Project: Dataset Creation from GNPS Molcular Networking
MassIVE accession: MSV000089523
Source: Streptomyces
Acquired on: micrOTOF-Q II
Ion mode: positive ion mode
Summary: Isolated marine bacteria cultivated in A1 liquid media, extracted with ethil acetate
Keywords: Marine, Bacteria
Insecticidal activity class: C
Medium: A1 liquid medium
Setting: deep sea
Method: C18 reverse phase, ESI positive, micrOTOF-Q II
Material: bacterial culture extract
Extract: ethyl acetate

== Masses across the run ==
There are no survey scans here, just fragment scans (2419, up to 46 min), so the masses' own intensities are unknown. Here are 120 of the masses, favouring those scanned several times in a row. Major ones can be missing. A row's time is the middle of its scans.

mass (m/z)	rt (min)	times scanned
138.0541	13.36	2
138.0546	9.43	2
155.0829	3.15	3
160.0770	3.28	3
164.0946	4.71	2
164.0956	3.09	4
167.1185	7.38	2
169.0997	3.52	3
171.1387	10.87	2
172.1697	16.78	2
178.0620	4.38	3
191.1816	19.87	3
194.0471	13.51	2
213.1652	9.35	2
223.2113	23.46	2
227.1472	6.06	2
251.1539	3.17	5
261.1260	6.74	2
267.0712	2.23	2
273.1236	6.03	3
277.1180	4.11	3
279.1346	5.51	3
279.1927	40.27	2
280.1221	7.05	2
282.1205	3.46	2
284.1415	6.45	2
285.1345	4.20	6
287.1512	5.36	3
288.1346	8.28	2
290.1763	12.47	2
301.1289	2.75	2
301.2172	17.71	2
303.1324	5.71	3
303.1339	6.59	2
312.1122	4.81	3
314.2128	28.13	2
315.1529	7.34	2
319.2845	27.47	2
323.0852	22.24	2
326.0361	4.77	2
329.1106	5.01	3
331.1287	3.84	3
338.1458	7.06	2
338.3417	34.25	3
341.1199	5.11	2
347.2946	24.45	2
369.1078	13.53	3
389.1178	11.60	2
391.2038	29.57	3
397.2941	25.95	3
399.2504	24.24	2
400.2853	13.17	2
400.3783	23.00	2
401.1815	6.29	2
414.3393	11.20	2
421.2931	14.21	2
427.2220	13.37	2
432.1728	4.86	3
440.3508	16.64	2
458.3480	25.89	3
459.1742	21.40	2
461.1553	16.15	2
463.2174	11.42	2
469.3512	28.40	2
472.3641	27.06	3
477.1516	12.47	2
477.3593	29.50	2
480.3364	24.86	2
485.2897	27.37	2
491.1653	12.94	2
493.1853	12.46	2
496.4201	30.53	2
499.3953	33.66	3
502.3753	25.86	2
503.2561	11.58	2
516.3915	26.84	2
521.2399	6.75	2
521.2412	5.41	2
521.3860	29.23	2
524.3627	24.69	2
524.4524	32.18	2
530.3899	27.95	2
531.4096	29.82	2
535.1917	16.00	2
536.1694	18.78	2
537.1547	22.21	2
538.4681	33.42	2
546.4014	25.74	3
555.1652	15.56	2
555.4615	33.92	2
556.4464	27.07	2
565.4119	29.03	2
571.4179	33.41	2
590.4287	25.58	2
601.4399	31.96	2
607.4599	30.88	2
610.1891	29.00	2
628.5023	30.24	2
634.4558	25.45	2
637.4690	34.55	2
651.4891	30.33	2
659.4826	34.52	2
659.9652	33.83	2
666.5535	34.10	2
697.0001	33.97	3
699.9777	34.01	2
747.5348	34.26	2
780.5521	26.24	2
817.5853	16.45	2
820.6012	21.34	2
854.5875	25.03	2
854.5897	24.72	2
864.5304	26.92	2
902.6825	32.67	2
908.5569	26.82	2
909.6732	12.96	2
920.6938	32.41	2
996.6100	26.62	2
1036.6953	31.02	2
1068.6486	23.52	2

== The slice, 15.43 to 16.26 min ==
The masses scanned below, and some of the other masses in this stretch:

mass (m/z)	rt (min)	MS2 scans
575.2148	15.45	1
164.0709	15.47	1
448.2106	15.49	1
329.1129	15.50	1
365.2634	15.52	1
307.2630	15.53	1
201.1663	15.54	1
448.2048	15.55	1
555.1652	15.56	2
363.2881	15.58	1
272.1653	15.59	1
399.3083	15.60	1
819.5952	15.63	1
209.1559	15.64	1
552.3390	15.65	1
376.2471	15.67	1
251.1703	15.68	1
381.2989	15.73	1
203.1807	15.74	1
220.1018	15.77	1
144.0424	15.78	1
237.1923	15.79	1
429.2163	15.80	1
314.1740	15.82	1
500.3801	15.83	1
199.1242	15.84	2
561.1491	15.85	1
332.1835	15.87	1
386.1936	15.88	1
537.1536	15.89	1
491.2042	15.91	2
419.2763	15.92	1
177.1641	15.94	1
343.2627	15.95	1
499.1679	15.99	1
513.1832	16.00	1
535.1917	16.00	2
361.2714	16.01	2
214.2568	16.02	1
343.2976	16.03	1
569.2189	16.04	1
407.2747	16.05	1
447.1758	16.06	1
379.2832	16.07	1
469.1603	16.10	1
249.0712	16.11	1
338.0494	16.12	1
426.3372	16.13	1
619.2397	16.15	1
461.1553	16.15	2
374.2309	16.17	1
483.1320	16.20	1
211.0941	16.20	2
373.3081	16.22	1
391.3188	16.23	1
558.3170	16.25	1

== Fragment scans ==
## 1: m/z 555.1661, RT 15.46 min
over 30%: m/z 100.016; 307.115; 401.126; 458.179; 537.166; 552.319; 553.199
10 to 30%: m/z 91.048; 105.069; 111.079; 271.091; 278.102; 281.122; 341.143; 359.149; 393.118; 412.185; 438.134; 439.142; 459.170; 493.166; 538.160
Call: No confident match or formula.

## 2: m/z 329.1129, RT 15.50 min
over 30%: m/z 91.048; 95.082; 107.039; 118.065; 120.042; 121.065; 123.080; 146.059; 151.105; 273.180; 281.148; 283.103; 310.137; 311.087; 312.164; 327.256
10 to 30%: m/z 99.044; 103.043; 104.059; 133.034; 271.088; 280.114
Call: Neutral losses: CH2O2 to 283.103. Fragments with one fitting formula: 151.105 C5H15N2O3+.

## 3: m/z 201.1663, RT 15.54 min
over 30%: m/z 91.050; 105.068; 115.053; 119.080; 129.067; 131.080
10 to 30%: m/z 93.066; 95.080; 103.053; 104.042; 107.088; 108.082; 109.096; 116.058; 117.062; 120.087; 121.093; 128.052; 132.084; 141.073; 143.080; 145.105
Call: Best ion formula, uncertain: C15H21+. The call may need more than this one scan. Much of the strong signal is not assigned to this ion.

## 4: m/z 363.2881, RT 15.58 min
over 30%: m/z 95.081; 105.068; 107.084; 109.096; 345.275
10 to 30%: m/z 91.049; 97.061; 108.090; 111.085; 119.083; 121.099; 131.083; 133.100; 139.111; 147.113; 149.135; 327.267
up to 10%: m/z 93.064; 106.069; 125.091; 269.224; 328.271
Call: Best ion formula, uncertain: C23H39O3+. Another ion of the same compound would help confirm this.
Peak assignments:
  m/z 345.275 C23H37O2+ (H2O lost)
  m/z 327.267 C23H35O+ (2 H2O lost)
  m/z 269.224 C20H29+
  m/z 139.111 C9H15O+
  m/z 133.100 C10H13+
  m/z 121.099 C9H13+
  m/z 107.084 C8H11+
  m/z 105.068 C8H9+

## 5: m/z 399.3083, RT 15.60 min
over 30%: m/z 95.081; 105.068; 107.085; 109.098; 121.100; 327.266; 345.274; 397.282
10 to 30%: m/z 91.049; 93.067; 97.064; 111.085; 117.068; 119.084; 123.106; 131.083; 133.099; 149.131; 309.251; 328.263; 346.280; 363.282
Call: Neutral losses: 2 H2O to 363.282, 3 H2O to 345.274.

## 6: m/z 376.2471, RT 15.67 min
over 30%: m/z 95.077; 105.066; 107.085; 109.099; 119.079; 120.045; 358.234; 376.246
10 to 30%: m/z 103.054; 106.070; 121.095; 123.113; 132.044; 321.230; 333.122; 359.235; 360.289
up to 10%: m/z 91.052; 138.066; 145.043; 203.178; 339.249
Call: Best ion formula, uncertain: C22H34NO4+.

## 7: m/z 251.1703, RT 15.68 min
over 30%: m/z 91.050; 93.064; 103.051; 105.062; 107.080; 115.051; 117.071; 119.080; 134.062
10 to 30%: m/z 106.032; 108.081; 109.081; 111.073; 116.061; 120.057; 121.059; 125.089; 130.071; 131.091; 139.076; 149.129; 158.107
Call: Unassigned.

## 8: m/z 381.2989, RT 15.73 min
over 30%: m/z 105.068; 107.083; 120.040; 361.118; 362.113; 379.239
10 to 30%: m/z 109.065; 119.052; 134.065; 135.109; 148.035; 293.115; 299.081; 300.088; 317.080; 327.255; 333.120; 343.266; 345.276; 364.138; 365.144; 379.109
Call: Neutral losses: 2 H2O to 345.276.

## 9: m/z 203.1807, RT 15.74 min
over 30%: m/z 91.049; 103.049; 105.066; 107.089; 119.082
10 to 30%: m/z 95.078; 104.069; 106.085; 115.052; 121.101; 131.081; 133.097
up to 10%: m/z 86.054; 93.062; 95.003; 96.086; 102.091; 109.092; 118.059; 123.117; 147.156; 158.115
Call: Best ion formula, uncertain: C15H23+. Much of the strong signal is not assigned to this ion.

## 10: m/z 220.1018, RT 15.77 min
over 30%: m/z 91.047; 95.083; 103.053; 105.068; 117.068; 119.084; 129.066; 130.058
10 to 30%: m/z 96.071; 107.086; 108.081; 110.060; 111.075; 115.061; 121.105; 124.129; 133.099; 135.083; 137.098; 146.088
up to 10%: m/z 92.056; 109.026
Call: Not annotated.

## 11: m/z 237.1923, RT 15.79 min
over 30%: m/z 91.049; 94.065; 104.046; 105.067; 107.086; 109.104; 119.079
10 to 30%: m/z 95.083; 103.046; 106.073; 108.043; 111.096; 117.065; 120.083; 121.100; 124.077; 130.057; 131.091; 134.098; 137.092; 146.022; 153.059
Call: Fragments with one fitting formula: 119.079 C4H11N2O2+.

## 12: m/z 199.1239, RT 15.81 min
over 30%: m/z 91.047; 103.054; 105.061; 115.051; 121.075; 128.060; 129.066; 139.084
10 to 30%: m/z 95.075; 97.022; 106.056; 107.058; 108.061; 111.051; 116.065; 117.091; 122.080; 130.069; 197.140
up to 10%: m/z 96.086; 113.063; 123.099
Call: Neutral losses: C6H6 to 121.075, C3H9NO2 to 108.061.

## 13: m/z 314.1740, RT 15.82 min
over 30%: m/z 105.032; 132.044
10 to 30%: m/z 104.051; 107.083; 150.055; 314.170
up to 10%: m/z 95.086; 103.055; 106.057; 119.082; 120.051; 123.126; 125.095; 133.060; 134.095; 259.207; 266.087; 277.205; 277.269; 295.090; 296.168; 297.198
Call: Best ion formula, uncertain: C19H24NO3+.
Peak assignments:
  m/z 314.170 C19H24NO3+ (precursor)
  m/z 150.055 C8H8NO2+ (C11H16O lost)
  m/z 134.095 C9H12N+ (C10H12O3 lost)
  m/z 132.044 C8H6NO+ (C11H18O2 lost)
  m/z 125.095 C8H13O+ (C11H11NO2 lost)
  m/z 107.083 C8H11+
  m/z 105.032 C7H5O+
  m/z 104.051 C7H6N+
  m/z 103.055 C8H7+
  m/z 95.086 C7H11+

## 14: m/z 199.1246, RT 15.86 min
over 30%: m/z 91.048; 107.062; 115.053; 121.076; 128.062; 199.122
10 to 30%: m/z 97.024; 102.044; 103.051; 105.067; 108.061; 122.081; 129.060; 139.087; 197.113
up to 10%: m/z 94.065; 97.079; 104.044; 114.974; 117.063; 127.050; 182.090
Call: Candidate ion formulas, none certain: C13H15N2+ 0.41. Neutral losses: C6H6 to 121.076, C3H9NO2 to 108.061. Fragments with one fitting formula: 94.065 C6H8N+.

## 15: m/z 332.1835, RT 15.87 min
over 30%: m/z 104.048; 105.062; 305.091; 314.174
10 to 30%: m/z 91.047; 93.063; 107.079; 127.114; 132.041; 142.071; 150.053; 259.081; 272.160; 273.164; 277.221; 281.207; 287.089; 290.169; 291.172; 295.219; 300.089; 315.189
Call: Candidate ion formulas, none certain: C15H22N7O2+ 0.08. Neutral losses: H2O to 314.174, C2H2O to 290.169, C2H4O2 to 272.160. Fragments with one fitting formula: 107.079 C3H11N2O2+.

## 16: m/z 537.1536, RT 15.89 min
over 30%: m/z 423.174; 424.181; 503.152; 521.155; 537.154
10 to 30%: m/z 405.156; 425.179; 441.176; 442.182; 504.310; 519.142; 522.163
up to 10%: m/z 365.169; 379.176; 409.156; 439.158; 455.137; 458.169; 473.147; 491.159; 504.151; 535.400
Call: Candidate ion formulas, none certain: C24H29N2O10S+ 0.24. Neutral losses: H2O to 519.142.

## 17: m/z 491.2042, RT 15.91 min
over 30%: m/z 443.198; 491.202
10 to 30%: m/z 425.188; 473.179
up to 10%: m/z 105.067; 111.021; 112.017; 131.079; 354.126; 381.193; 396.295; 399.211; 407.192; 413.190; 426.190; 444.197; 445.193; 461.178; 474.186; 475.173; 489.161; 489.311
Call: Neutral losses: CH4S to 443.198. Fragments with one fitting formula: 131.079 C5H11N2O2+.

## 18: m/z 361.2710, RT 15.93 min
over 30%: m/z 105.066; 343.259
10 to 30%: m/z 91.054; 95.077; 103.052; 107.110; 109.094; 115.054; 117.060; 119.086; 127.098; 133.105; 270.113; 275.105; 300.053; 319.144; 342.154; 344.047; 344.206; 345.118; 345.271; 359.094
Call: Candidate ion formulas, none certain: C18H37N2O5+ 0.40. Neutral losses: H2O to 343.259.

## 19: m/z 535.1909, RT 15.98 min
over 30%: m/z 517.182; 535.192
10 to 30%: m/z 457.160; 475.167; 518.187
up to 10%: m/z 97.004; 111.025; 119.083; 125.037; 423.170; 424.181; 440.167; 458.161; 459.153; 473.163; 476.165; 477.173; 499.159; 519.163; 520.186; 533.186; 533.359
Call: Candidate ion formulas, none certain: C29H31N2O6S+ 0.15. Neutral losses: C2H4O2 to 475.167.

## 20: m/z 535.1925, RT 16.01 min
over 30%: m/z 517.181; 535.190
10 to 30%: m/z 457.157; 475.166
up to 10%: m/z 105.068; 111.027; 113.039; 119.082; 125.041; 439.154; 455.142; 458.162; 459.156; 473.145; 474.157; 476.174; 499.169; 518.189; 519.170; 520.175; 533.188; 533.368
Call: Candidate ion formulas, none certain: C25H31N2O11+ 0.49. Neutral losses: H2O to 517.181, C2H4O2 to 475.166.

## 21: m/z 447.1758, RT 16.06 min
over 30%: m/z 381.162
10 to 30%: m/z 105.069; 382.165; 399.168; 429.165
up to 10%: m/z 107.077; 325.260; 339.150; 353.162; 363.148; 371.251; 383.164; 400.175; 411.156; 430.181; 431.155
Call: Candidate ion formulas, none certain: C22H27N2O8+ 0.44. Neutral losses: H2O to 429.165, CH4S to 399.168.

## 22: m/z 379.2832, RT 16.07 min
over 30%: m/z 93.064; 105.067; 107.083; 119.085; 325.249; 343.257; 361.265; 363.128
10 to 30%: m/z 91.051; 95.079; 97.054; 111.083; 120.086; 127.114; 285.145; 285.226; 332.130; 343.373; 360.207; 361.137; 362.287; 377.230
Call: Best ion formula, uncertain: C23H39O4+. Much of the strong signal is not assigned to this ion.

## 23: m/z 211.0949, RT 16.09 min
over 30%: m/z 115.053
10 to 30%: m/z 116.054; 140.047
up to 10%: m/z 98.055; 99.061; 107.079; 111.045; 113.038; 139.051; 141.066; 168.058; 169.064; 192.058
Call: Candidate ion formulas, none certain: C11H15O4+ 0.18.

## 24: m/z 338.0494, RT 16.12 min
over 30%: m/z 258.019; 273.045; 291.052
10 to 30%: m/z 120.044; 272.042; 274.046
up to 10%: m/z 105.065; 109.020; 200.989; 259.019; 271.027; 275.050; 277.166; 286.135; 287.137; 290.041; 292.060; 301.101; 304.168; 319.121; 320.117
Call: Candidate ion formulas, none certain: C18H12NO4S+ 0.26.

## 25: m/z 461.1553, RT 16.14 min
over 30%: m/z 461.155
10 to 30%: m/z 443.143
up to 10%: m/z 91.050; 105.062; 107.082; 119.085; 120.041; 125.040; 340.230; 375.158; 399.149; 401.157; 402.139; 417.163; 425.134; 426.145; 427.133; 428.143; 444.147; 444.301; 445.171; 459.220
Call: Neutral losses: H2O to 443.143, 2 H2O to 425.134.

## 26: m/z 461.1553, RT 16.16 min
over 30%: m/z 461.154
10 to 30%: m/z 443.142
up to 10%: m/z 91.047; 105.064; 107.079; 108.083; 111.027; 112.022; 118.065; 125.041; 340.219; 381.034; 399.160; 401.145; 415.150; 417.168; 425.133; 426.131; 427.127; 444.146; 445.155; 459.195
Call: Candidate ion formulas, none certain: C22H25N2O9+ 0.84. If right, neutral C22H24N2O9, [M+H]+. Under C22H25N2O9+: assigned product ions: 443.142 C22H23N2O8+, 425.133 C22H21N2O7+, 417.168 C21H25N2O7+, 415.150 C21H23N2O7+, 118.065 C8H8N+, 112.022 CH6NO5+, 111.027 C2H7O5+, 107.079 C3H11N2O2+, 105.064 C3H9N2O2+. Neutral losses: H2O to 443.142, 2 H2O to 425.133.

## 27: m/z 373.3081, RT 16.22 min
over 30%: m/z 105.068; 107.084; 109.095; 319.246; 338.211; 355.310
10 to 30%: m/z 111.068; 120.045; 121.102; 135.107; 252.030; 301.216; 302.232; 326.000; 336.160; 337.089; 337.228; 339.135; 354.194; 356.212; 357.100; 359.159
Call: Fragments with one fitting formula: 121.102 C9H13+.

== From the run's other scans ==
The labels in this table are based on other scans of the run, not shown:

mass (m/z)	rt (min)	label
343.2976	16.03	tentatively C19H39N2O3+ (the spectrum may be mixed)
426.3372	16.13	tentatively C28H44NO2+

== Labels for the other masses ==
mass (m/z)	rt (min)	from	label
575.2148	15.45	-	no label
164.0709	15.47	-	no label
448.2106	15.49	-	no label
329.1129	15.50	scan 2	no label
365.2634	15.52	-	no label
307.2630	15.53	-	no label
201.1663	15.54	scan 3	tentatively C15H21+ (the spectrum may be mixed)
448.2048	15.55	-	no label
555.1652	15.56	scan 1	no label
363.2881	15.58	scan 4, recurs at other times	tentatively C23H39O3+ (perhaps background, or a peak's tail)
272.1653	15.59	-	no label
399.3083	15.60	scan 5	no label
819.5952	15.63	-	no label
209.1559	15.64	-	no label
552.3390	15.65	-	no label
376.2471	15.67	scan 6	tentatively C22H34NO4+
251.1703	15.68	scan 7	no label
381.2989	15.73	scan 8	no label
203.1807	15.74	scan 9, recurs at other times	tentatively C15H23+ (the spectrum may be mixed) (perhaps background, or a peak's tail)
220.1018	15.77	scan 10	no label
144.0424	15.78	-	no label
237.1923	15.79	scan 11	no label
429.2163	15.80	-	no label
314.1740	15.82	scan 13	tentatively C19H24NO3+
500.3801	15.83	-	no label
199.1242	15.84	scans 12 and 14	no label
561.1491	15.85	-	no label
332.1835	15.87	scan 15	no label
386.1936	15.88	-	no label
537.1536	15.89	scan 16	no label
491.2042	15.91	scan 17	no label
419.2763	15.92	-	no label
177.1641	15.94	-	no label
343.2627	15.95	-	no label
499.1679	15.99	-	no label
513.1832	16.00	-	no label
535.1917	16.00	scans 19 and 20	no label
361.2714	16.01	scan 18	no label
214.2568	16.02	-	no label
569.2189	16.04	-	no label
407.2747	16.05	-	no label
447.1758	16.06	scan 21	no label
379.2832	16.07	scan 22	tentatively C23H39O4+ (the spectrum may be mixed)
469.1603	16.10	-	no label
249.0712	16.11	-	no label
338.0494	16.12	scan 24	no label
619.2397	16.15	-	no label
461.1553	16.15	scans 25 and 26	no label
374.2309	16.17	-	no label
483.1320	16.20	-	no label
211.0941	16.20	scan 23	no label
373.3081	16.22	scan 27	no label
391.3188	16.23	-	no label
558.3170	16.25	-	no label